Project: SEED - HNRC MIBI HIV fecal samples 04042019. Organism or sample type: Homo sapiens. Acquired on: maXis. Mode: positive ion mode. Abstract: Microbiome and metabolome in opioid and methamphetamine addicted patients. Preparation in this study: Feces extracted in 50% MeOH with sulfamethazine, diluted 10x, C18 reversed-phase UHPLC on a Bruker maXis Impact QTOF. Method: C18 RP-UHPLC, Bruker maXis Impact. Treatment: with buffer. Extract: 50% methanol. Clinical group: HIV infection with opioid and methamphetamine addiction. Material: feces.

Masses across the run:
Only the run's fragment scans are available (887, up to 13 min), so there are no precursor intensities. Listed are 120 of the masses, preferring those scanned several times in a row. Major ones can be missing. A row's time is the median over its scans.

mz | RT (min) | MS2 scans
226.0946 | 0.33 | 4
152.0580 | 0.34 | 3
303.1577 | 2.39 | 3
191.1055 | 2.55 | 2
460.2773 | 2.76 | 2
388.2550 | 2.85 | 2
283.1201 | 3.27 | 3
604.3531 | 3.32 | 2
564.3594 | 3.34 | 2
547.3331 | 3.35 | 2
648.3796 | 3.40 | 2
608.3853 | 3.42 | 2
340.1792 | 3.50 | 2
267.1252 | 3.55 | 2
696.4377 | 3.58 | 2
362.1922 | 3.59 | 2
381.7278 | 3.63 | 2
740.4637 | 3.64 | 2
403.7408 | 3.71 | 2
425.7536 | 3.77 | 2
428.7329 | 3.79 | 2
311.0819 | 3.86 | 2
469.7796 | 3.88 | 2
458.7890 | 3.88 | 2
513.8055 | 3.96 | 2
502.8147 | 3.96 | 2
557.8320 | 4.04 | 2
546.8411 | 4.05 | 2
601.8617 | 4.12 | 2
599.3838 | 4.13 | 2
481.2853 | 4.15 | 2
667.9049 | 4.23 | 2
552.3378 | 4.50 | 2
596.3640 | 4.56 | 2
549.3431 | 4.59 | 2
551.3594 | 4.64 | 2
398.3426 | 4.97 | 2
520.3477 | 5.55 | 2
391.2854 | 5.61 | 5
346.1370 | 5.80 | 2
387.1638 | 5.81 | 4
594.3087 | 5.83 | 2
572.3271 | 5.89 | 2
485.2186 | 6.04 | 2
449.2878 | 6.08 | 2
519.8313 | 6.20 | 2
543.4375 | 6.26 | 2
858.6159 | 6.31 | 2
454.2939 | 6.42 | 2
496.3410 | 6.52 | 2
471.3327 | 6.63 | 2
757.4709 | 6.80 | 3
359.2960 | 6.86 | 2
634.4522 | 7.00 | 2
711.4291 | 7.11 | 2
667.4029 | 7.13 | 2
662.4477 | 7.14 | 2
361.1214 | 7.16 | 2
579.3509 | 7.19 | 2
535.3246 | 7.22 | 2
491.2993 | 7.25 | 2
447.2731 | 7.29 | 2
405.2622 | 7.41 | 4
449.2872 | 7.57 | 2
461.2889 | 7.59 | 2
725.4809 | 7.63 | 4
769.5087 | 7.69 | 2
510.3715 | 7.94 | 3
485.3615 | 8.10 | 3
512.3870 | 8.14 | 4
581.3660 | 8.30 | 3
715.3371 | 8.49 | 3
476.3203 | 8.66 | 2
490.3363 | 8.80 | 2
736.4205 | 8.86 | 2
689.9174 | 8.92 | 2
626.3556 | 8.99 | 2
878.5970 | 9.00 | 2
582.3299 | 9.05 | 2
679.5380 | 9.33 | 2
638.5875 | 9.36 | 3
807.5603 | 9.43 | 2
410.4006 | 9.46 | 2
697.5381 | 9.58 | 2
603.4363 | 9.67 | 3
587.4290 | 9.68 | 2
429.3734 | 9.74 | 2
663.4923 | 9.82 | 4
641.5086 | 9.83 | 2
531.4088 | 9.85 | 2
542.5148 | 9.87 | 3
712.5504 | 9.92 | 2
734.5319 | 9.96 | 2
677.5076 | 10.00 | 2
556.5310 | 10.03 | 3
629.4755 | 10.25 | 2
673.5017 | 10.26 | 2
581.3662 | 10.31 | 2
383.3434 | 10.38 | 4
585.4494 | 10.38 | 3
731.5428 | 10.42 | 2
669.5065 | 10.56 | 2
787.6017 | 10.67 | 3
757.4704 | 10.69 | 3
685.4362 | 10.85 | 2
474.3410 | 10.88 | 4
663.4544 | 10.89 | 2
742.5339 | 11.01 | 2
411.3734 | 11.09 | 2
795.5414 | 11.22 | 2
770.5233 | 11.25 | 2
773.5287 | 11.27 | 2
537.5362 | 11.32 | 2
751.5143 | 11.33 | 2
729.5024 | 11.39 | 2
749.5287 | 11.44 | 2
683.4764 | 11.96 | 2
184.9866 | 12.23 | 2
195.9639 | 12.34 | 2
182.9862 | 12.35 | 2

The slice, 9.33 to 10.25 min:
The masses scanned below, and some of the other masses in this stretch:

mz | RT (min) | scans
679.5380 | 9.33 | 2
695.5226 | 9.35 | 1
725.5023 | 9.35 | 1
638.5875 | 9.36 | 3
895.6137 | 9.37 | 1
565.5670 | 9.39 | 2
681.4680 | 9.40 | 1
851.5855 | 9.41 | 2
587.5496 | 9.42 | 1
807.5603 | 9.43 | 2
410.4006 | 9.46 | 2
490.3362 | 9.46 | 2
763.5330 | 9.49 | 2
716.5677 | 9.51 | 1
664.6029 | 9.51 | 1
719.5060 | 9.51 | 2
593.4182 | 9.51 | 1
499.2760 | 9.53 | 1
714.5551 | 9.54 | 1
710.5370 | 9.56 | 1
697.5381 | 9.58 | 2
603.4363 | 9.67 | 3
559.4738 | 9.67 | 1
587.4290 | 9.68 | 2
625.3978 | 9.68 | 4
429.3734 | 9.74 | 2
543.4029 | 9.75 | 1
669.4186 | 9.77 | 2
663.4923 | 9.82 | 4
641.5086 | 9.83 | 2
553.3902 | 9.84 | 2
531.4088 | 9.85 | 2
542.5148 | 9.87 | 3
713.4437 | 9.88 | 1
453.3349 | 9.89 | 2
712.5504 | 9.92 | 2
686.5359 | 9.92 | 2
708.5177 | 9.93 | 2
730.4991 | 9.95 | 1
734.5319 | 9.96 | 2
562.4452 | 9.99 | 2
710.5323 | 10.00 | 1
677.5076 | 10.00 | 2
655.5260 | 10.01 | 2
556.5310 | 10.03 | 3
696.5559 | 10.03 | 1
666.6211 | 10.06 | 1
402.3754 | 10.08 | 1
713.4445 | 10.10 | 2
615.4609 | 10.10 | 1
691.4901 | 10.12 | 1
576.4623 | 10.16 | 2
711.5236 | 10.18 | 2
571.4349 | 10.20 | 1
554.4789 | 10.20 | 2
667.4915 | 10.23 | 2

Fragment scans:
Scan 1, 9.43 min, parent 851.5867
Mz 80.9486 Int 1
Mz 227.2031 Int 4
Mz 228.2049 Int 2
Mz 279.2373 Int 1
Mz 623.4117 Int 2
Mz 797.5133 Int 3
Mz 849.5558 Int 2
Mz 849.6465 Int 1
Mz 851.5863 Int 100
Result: Ion formula C46H84NaO12+; adduct and structure open. This ion alone may not settle the call.

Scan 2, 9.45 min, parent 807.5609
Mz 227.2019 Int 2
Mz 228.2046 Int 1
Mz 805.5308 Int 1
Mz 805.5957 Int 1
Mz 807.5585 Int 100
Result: Ion formula C44H80NaO11+; adduct and structure open. This ion alone may not settle the call.

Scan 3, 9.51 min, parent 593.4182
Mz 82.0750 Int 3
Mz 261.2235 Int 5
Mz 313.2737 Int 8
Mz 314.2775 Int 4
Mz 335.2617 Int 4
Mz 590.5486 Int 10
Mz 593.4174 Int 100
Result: Best ion formula, uncertain: C31H62O8P+.

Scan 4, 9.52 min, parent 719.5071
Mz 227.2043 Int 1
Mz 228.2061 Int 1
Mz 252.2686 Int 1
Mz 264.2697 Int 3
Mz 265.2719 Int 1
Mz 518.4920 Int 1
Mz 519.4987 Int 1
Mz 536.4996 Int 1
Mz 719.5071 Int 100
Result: Ion formula C40H72NaO9+; adduct and structure open. This ion alone may not settle the call.

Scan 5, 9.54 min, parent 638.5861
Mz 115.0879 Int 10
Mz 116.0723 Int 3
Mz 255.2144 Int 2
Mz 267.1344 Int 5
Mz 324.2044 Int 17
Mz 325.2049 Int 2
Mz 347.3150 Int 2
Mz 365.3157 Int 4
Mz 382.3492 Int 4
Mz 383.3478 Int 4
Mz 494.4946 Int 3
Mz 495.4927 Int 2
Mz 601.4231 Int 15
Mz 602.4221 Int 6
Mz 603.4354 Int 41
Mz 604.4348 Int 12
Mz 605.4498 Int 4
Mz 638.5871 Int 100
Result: Fragments with one fitting formula: 116.0723 C5H10NO2+, 115.0879 C5H11N2O+.

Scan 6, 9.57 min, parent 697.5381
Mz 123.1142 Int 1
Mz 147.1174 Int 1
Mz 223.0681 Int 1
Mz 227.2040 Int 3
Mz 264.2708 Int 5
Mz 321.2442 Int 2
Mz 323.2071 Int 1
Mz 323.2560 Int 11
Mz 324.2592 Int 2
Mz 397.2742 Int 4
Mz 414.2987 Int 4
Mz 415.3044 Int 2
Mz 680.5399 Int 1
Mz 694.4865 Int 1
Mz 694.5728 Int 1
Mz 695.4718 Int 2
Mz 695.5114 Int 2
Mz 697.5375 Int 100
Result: Ion C42H74NaO6+, likely [M+Na]+ of C42H74O6; structure open. Class: Steroids and steroid derivatives. This scan alone may not settle the call.
Peak formulas, by exact mass: 697.5375 C42H74NaO6+ (precursor); 680.5399 C42H73NaO5+•; 397.2742 C24H38NaO3+; 323.2560 C18H36NaO3+; 227.2040 C14H27O2+; 147.1174 C11H15+
Ranked candidates for C42H74O6 [M+Na]+: CCCCCCC(O)CCCCCCCCCCC(=O)OC1CCC2(C)C(CCC3C2CC(O)C2(C)C(C(C)CCC(=O)O)CCC32)C1 (in silico) 10%; CCCCCCC(O)CCCCCCCCCCC(=O)OC1CCC2(C)C(C1)CC(O)C1C2CCC2(C)C(C(C)CCC(=O)O)CCC12 (in silico) 3%; something else 87%

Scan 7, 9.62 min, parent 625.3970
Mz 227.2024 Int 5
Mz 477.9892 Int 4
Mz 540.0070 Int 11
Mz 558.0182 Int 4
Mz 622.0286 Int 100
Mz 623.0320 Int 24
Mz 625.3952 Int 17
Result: Best ion formula, uncertain: C34H57O10+. This spectrum alone may not be enough to confirm it. Some main peaks are unassigned, so the spectrum may be mixed.

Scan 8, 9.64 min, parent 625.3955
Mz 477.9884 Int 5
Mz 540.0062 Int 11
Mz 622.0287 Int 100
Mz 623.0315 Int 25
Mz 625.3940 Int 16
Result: Best ion formula, uncertain: C34H57O10+. This spectrum alone may not be enough to confirm it. Some main peaks are unassigned, so the spectrum may be mixed.

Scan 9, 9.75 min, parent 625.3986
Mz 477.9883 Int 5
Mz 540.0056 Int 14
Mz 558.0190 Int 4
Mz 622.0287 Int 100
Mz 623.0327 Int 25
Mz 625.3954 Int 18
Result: Best ion formula, uncertain: C32H58NaO10+. This ion alone may not settle the call. Some main peaks are unassigned, so the spectrum may be mixed.

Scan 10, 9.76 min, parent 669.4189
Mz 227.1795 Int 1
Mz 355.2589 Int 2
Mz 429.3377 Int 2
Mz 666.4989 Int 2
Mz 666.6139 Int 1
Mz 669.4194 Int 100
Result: Best ion formula, uncertain: C34H62NaO11+. This ion alone may not settle the call.

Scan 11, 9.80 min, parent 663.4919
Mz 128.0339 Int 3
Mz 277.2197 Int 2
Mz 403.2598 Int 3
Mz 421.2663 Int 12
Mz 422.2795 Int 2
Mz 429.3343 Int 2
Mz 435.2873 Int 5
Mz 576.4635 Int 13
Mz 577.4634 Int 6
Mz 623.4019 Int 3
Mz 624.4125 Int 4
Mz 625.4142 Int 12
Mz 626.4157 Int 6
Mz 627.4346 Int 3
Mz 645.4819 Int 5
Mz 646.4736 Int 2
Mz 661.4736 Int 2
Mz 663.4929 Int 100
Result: Best ion formula, uncertain: C36H68N2NaO7+.

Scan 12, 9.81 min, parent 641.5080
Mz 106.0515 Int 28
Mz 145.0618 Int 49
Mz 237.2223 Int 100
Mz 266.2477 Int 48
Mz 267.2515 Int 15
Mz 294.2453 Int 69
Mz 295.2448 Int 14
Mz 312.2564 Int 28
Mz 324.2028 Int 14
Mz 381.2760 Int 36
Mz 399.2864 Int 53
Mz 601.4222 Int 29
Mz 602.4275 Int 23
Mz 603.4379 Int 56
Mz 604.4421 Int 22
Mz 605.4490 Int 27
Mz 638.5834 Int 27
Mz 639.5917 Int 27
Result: Ion C36H69N2O7+, likely [M+H]+ of C36H68N2O7; structure open. Class: Carboxylic acids and derivatives.
Peak formulas, by exact mass: 399.2864 C21H39N2O5+; 381.2760 C21H37N2O4+; 324.2028 C14H30NO7+; 312.2564 C18H34NO3+; 295.2448 C22H31+; 294.2453 C18H32NO2+; 237.2223 C16H29O+; 145.0618 C5H9N2O3+; 106.0515 C3H8NO3+
Ranked candidates for C36H68N2O7 [M+H]+: Topostin D (D640), CCCCCCCCCCCCCC(CC(=O)NCC(=O)NC(CO)C(=O)O)OC(=O)CCCCCCCCCCCC(C)C 21%; CC(C)CCCCCCCCCCCC(=O)OC(CCCCCCCCCCC(C)C)CC(=O)NCC(=O)NC(CO)C(=O)O 20%; NAGlySer 15:0/16:0, CCCCCCCCCCCCCCC(=O)OC(CCCCCCCC)CCCCCCC(=O)NCC(=O)NC(CO)C(=O)O 13%; something else 46%

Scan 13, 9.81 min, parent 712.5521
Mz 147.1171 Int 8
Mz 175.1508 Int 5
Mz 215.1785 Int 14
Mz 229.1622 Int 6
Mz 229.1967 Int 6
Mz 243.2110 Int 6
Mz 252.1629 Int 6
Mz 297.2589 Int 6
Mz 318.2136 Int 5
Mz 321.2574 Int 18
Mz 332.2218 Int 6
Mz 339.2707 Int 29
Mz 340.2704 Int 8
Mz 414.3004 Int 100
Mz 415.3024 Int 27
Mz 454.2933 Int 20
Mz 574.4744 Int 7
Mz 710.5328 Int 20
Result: Ion formula C44H74NO6+; adduct and structure open. Class: Steroids and steroid derivatives.
Peak formulas, by exact mass: 339.2707 C24H35O+; 297.2589 C22H33+; 252.1629 C14H22NO3+; 243.2110 C18H27+; 229.1967 C17H25+; 229.1622 C16H21O+; 175.1508 C13H19+; 147.1171 C11H15+

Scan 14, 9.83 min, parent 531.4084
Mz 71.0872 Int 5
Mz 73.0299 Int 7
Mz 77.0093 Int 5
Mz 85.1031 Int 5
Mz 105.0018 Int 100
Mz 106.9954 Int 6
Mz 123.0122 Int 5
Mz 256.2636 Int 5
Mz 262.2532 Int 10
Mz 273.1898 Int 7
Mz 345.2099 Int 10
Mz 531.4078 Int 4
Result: Ion C30H59O5S+, likely [M+H]+ of C30H58O5S; structure open. Class: Carboxylic acids and derivatives.
Peak formulas, by exact mass: 531.4078 C30H59O5S+ (precursor); 345.2099 C18H33O4S+; 273.1898 C15H29O2S+; 123.0122 C3H7O3S+; 105.0018 C3H5O2S+; 85.1031 C6H13+; 73.0299 C3H5O2+; 71.0872 C5H11+
Ranked candidates for C30H58O5S [M+H]+: Didodecyl 3,3'-sulphinylbispropionate, CCCCCCCCCCCCOC(=O)CC[S+]([O-])CCC(=O)OCCCCCCCCCCCC 44%; CCCCCCCCCCCCOC(=O)CCSCCC(=O)OCCCCCCC(O)CCCCC 4%; CCCCCCCCCCCCOC(=O)CCSCC(O)C(=O)OCCCCCCCCCCCC 3%; CCCCCCCCCCCCOC(=O)CCSCCC(=O)OCCCCCCCCCCCCO (in silico) 3%; something else 46%

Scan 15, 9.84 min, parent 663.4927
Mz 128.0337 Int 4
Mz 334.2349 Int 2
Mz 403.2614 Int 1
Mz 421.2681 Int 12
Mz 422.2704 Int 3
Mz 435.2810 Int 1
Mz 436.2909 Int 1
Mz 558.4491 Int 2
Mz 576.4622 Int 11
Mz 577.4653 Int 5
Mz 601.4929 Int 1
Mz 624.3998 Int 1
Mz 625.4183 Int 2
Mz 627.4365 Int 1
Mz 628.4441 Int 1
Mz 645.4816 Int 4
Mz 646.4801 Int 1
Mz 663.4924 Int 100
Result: Elutes with scan 12, and together they fit one molecule, C36H68N2O7, as [M+H]+ there and [M+Na]+ here. Tentatively Topostin D (D640), CCCCCCCCCCCCCC(CC(=O)NCC(=O)NC(CO)C(=O)O)OC(=O)CCCCCCCCCCCC(C)C or a related isomer (C36H68N2O7, [M+Na]+). Class: Carboxylic acids and derivatives.
Peak formulas, by exact mass: 663.4924 C36H68N2NaO7+ (precursor); 645.4816 C36H66N2NaO6+ (loss of H2O); 601.4929 C35H66N2NaO4+ (loss of CH2O3); 421.2681 C21H38N2NaO5+; 403.2614 C21H36N2NaO4+; 128.0337 C3H7NNaO3+

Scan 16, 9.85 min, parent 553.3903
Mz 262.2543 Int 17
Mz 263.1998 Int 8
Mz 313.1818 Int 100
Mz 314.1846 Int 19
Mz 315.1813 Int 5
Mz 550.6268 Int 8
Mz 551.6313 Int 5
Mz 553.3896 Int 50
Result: Elutes with scan 14, and together they fit one molecule, C30H58O5S, as [M+H]+ there and [M+Na]+ here. So this ion is probably C30H58NaO5S+.
Peak formulas, by exact mass: 553.3896 C30H58NaO5S+ (precursor); 313.1818 C15H30NaO3S+; 263.1998 C15H28NaO2+
Ranked candidates for C30H58O5S [M+Na]+: Didodecyl 3,3'-sulphinylbispropionate, CCCCCCCCCCCCOC(=O)CC[S+]([O-])CCC(=O)OCCCCCCCCCCCC 37%; something else 63%

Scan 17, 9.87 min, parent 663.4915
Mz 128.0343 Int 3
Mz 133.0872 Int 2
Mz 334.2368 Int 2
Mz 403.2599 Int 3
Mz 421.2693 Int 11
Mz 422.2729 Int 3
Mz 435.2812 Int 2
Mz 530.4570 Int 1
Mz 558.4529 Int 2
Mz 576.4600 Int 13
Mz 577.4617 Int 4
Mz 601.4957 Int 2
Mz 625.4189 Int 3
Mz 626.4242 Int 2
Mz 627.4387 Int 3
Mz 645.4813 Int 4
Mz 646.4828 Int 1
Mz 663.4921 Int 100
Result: Elutes with scan 12, and the two masses fit one molecule, C36H68N2O7, as [M+H]+ there and [M+Na]+ here. Tentatively Topostin D (D640), CCCCCCCCCCCCCC(CC(=O)NCC(=O)NC(CO)C(=O)O)OC(=O)CCCCCCCCCCCC(C)C or a related isomer (C36H68N2O7, [M+Na]+). Class: Carboxylic acids and derivatives.
Peak formulas, by exact mass: 663.4921 C36H68N2NaO7+ (precursor); 645.4813 C36H66N2NaO6+ (loss of H2O); 601.4957 C35H66N2NaO4+ (loss of CH2O3); 576.4600 C33H63NNaO5+ (loss of C3H5NO2); 421.2693 C21H38N2NaO5+; 403.2599 C21H36N2NaO4+; 334.2368 C18H33NNaO3+; 128.0343 C5H6NO3+

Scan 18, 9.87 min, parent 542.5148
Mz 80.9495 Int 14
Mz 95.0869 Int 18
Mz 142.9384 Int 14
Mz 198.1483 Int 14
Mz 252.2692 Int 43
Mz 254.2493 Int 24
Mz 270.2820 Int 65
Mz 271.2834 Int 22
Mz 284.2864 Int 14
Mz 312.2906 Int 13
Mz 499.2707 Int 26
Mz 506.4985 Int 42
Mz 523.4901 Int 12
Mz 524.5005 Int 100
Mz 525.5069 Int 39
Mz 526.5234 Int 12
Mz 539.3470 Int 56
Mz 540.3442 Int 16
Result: Precursor loses 2 H2O to 506.4985. Fragments with one fitting formula: 95.0869 C7H11+.

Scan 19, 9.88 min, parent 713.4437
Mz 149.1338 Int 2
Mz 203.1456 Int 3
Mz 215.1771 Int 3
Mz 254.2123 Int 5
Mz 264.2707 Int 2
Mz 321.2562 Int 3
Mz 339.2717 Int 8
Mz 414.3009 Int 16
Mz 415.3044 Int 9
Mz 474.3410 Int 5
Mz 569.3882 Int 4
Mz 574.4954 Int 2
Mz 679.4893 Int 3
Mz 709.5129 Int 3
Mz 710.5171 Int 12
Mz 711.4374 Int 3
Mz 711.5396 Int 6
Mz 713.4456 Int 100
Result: Best ion formula, uncertain: C36H66NaO12+. This ion alone may not settle the call.

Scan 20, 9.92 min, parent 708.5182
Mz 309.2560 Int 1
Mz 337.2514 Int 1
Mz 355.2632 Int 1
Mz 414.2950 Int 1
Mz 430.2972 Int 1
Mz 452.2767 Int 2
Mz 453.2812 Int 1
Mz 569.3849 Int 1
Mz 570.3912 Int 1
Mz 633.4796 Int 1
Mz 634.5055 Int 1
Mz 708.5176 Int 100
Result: Ion C42H71NNaO6+, likely [M+Na]+ of C42H71NO6; structure open. Class: Steroids and steroid derivatives. This ion alone may not settle the call.
Peak formulas, by exact mass: 708.5176 C42H71NNaO6+ (precursor); 337.2514 C22H34NaO+

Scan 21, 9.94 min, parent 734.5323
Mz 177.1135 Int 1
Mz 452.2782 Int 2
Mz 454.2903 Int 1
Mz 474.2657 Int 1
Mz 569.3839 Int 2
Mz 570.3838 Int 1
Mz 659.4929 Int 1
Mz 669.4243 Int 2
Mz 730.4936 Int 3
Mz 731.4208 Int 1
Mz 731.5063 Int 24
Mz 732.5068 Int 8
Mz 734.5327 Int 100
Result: Best ion formula, uncertain: C44H73NNaO6+. This scan alone may not settle the call.

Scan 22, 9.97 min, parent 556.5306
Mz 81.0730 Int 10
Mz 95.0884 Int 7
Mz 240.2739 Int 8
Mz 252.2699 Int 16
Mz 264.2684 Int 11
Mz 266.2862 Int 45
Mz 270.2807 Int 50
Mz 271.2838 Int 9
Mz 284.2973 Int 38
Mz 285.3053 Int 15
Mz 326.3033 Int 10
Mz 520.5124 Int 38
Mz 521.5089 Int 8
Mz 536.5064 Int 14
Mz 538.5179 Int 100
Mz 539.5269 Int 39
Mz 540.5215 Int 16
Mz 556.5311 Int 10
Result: Ion formula C34H70NO4+; adduct and structure open. Class: Sphingolipids. This scan alone may not settle the call.
Peak formulas, by exact mass: 556.5311 C34H70NO4+ (precursor); 520.5124 C34H66NO2+ (loss of 2 H2O); 284.2973 C18H38NO+; 270.2807 C17H36NO+; 266.2862 C18H36N+; 252.2699 C17H34N+

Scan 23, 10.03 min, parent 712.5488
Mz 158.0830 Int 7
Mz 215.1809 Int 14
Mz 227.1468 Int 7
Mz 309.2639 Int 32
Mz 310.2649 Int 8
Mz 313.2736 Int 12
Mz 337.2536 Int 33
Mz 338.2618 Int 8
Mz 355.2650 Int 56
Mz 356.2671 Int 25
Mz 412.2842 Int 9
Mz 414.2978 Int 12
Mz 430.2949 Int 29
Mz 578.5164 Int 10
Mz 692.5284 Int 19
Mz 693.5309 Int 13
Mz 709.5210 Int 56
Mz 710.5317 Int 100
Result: Best ion formula, uncertain: C44H74NO6+. This scan alone may not settle the call.

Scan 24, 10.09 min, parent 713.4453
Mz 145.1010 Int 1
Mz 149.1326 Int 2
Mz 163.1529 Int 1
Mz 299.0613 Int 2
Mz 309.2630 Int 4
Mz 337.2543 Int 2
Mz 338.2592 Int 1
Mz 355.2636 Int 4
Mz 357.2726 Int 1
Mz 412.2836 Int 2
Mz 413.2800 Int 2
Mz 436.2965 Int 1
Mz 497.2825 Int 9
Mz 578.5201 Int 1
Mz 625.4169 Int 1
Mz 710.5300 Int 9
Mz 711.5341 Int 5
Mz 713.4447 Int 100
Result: Best ion formula, uncertain: C36H66NaO12+. This ion alone may not settle the call.

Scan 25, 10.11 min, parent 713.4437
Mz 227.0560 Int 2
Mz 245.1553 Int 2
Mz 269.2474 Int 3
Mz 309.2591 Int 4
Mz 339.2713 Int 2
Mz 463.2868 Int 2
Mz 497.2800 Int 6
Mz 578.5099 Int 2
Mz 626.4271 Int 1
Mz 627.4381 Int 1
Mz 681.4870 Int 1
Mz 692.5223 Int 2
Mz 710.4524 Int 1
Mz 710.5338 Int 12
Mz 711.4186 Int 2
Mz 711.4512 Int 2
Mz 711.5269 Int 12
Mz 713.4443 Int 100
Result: Best ion formula, uncertain: C36H66NaO12+. This ion alone may not settle the call.

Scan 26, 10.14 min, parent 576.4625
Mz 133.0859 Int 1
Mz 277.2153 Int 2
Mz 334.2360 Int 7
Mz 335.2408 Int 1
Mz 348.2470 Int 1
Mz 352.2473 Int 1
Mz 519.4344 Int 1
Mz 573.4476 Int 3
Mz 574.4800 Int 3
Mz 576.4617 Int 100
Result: Likely NAGly 15:0/16:0, CCCCCCCCCCCCCCC(=O)OC(CCCCCCCC)CCCCCCC(=O)NCC(=O)O or a close isomer (C33H63NO5, [M+Na]+). This scan alone may not settle the call.
Peak formulas, by exact mass: 576.4617 C33H63NNaO5+ (precursor); 352.2473 C18H35NNaO4+; 334.2360 C18H33NNaO3+; 277.2153 C16H30NaO2+
Ranked candidates for C33H63NO5 [M+Na]+: NAGly 15:0/16:0, CCCCCCCCCCCCCCC(=O)OC(CCCCCCCC)CCCCCCC(=O)NCC(=O)O 41%; Topostin B-553, CCCCCCCCCCCCCC(CC(=O)NCC(=O)O)OC(=O)CCCCCCCCCCCC(C)C 14%; CC(C)CCCCCCCCCCCC(=O)OC(CCCCCCCCCCC(C)C)CC(=O)NCC(=O)O 9%; CC(C)CCCCCCCCCCCC(CC(=O)NCC(=O)O)OC(=O)CCCCCCCCCCC(C)C 3%; something else 33%

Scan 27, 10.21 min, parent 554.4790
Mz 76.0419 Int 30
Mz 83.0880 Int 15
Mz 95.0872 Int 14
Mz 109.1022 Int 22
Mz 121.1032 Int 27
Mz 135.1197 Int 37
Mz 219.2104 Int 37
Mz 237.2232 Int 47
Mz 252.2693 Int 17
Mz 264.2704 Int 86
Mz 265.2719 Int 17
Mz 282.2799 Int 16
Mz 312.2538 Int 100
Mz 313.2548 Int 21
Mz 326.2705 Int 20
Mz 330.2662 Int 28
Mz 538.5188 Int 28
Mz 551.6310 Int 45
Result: Appears at about the same time as scan 26, and together they fit one molecule, C33H63NO5, as [M+Na]+ there and [M+H]+ here. From this scan alone: Tentatively CC(C)CCCCCCCCCCCC(=O)OC(CCCCCCCCCCC(C)C)CC(=O)NCC(=O)O or a related isomer (C33H63NO5, [M+H]+). Class: Carboxylic acids and derivatives.
Peak formulas, by exact mass: 330.2662 C18H36NO4+; 326.2705 C19H36NO3+; 312.2538 C18H34NO3+; 282.2799 C18H36NO+; 264.2704 C18H34N+; 252.2693 C17H34N+; 237.2232 C16H29O+; 121.1032 C9H13+; 109.1022 C8H13+; 95.0872 C7H11+
Ranked candidates for C33H63NO5 [M+H]+: CC(C)CCCCCCCCCCCC(=O)OC(CCCCCCCCCCC(C)C)CC(=O)NCC(=O)O 15%; Topostin B-553, CCCCCCCCCCCCCC(CC(=O)NCC(=O)O)OC(=O)CCCCCCCCCCCC(C)C 10%; something else 75%

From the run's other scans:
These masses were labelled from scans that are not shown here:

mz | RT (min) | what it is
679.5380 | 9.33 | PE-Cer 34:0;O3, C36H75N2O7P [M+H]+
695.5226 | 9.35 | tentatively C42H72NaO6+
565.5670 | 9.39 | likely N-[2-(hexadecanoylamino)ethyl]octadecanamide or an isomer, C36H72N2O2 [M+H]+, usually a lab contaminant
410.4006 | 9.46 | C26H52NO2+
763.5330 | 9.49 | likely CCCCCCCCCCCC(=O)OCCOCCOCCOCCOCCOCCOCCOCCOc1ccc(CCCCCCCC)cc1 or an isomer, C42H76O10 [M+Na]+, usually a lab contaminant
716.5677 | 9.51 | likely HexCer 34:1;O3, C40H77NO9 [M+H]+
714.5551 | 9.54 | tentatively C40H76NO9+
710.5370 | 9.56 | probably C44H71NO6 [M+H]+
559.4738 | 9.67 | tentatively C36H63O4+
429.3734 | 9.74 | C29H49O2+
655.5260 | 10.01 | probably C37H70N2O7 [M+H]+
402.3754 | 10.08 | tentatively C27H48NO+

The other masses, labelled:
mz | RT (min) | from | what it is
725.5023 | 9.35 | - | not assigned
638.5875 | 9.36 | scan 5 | not assigned
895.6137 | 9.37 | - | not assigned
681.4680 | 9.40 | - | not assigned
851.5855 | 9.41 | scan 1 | probably C46H84NaO12+
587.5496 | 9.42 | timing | probably [M+Na]+ of the molecule that gives 565.5670 (likely N-[2-(hexadecanoylamino)ethyl]octadecanamide or an isomer), usually a lab contaminant
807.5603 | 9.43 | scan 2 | probably C44H80NaO11+
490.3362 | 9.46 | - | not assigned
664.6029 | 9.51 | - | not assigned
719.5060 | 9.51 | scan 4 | probably C40H72NaO9+
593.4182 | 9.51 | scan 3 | tentatively C31H62O8P+
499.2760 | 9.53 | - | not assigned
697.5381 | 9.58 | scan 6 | probably C42H74O6 [M+Na]+
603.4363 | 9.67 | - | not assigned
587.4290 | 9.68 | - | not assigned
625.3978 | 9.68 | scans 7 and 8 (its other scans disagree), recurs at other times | tentatively C34H57O10+ (the spectrum may be mixed) (perhaps background, or a peak's tail)
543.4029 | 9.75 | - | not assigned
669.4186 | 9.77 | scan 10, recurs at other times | tentatively C34H62NaO11+ (perhaps background, or a peak's tail)
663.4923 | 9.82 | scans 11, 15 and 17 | tentatively Topostin D (D640) or an isomer, C36H68N2O7 [M+Na]+
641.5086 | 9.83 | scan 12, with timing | probably [M+H]+ of the molecule that gives 663.4923 (tentatively Topostin D (D640) or an isomer)
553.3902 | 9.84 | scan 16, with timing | probably [M+Na]+ of the molecule that gives 531.4088 (C30H58O5S)
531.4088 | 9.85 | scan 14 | probably C30H58O5S [M+H]+
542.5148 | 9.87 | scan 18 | not assigned
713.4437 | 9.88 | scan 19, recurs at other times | tentatively C36H66NaO12+ (perhaps background, or a peak's tail)
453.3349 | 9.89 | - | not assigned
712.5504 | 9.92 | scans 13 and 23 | C44H74NO6+
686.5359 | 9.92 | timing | probably [M+H]+ of the molecule that gives 708.5177 (C42H71NO6)
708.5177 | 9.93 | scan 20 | probably C42H71NO6 [M+Na]+
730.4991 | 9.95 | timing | probably [M+2Na-H]+ of the molecule that gives 708.5177 (C42H71NO6)
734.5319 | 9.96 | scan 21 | tentatively C44H73NNaO6+
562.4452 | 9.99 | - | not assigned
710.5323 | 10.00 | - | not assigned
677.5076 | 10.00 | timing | probably [M+Na]+ of the molecule that gives 655.5260 (C37H70N2O7)
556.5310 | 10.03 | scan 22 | probably C34H70NO4+
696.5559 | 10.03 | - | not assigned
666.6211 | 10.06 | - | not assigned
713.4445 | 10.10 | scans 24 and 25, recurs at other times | tentatively C36H66NaO12+ (perhaps background, or a peak's tail)
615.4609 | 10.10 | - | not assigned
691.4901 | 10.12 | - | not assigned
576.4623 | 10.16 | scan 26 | likely NAGly 15:0/16:0 or an isomer, C33H63NO5 [M+Na]+
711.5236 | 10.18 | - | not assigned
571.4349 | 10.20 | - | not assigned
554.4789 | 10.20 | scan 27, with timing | tentatively CC(C)CCCCCCCCCCCC(=O)OC(CCCCCCCCCCC(C)C)CC(=O)NCC(=O)O or an isomer, C33H63NO5 [M+H]+, though it may just be [M+H]+ of the molecule that gives 576.4623 (likely NAGly 15:0/16:0 or an isomer)
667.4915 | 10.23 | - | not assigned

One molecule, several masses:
- At 9.39 min, 2 masses probably come from one molecule, likely N-[2-(hexadecanoylamino)ethyl]octadecanamide or an isomer (C36H72N2O2), usually a lab contaminant: 565.5670 [M+H]+ and 587.5496 [M+Na]+.
- At 9.82 min, 2 masses probably come from one molecule, tentatively Topostin D (D640) or an isomer (C36H68N2O7): 663.4923 [M+Na]+ and 641.5086 [M+H]+.
- At 9.85 min, 2 masses probably come from one molecule, C30H58O5S: 531.4088 [M+H]+ and 553.3902 [M+Na]+.
- At 9.93 min, 3 masses probably come from one molecule, C42H71NO6: 708.5177 [M+Na]+, 686.5359 [M+H]+ and 730.4991 [M+2Na-H]+.
- At 10.01 min, 2 masses probably come from one molecule, C37H70N2O7: 655.5260 [M+H]+ and 677.5076 [M+Na]+.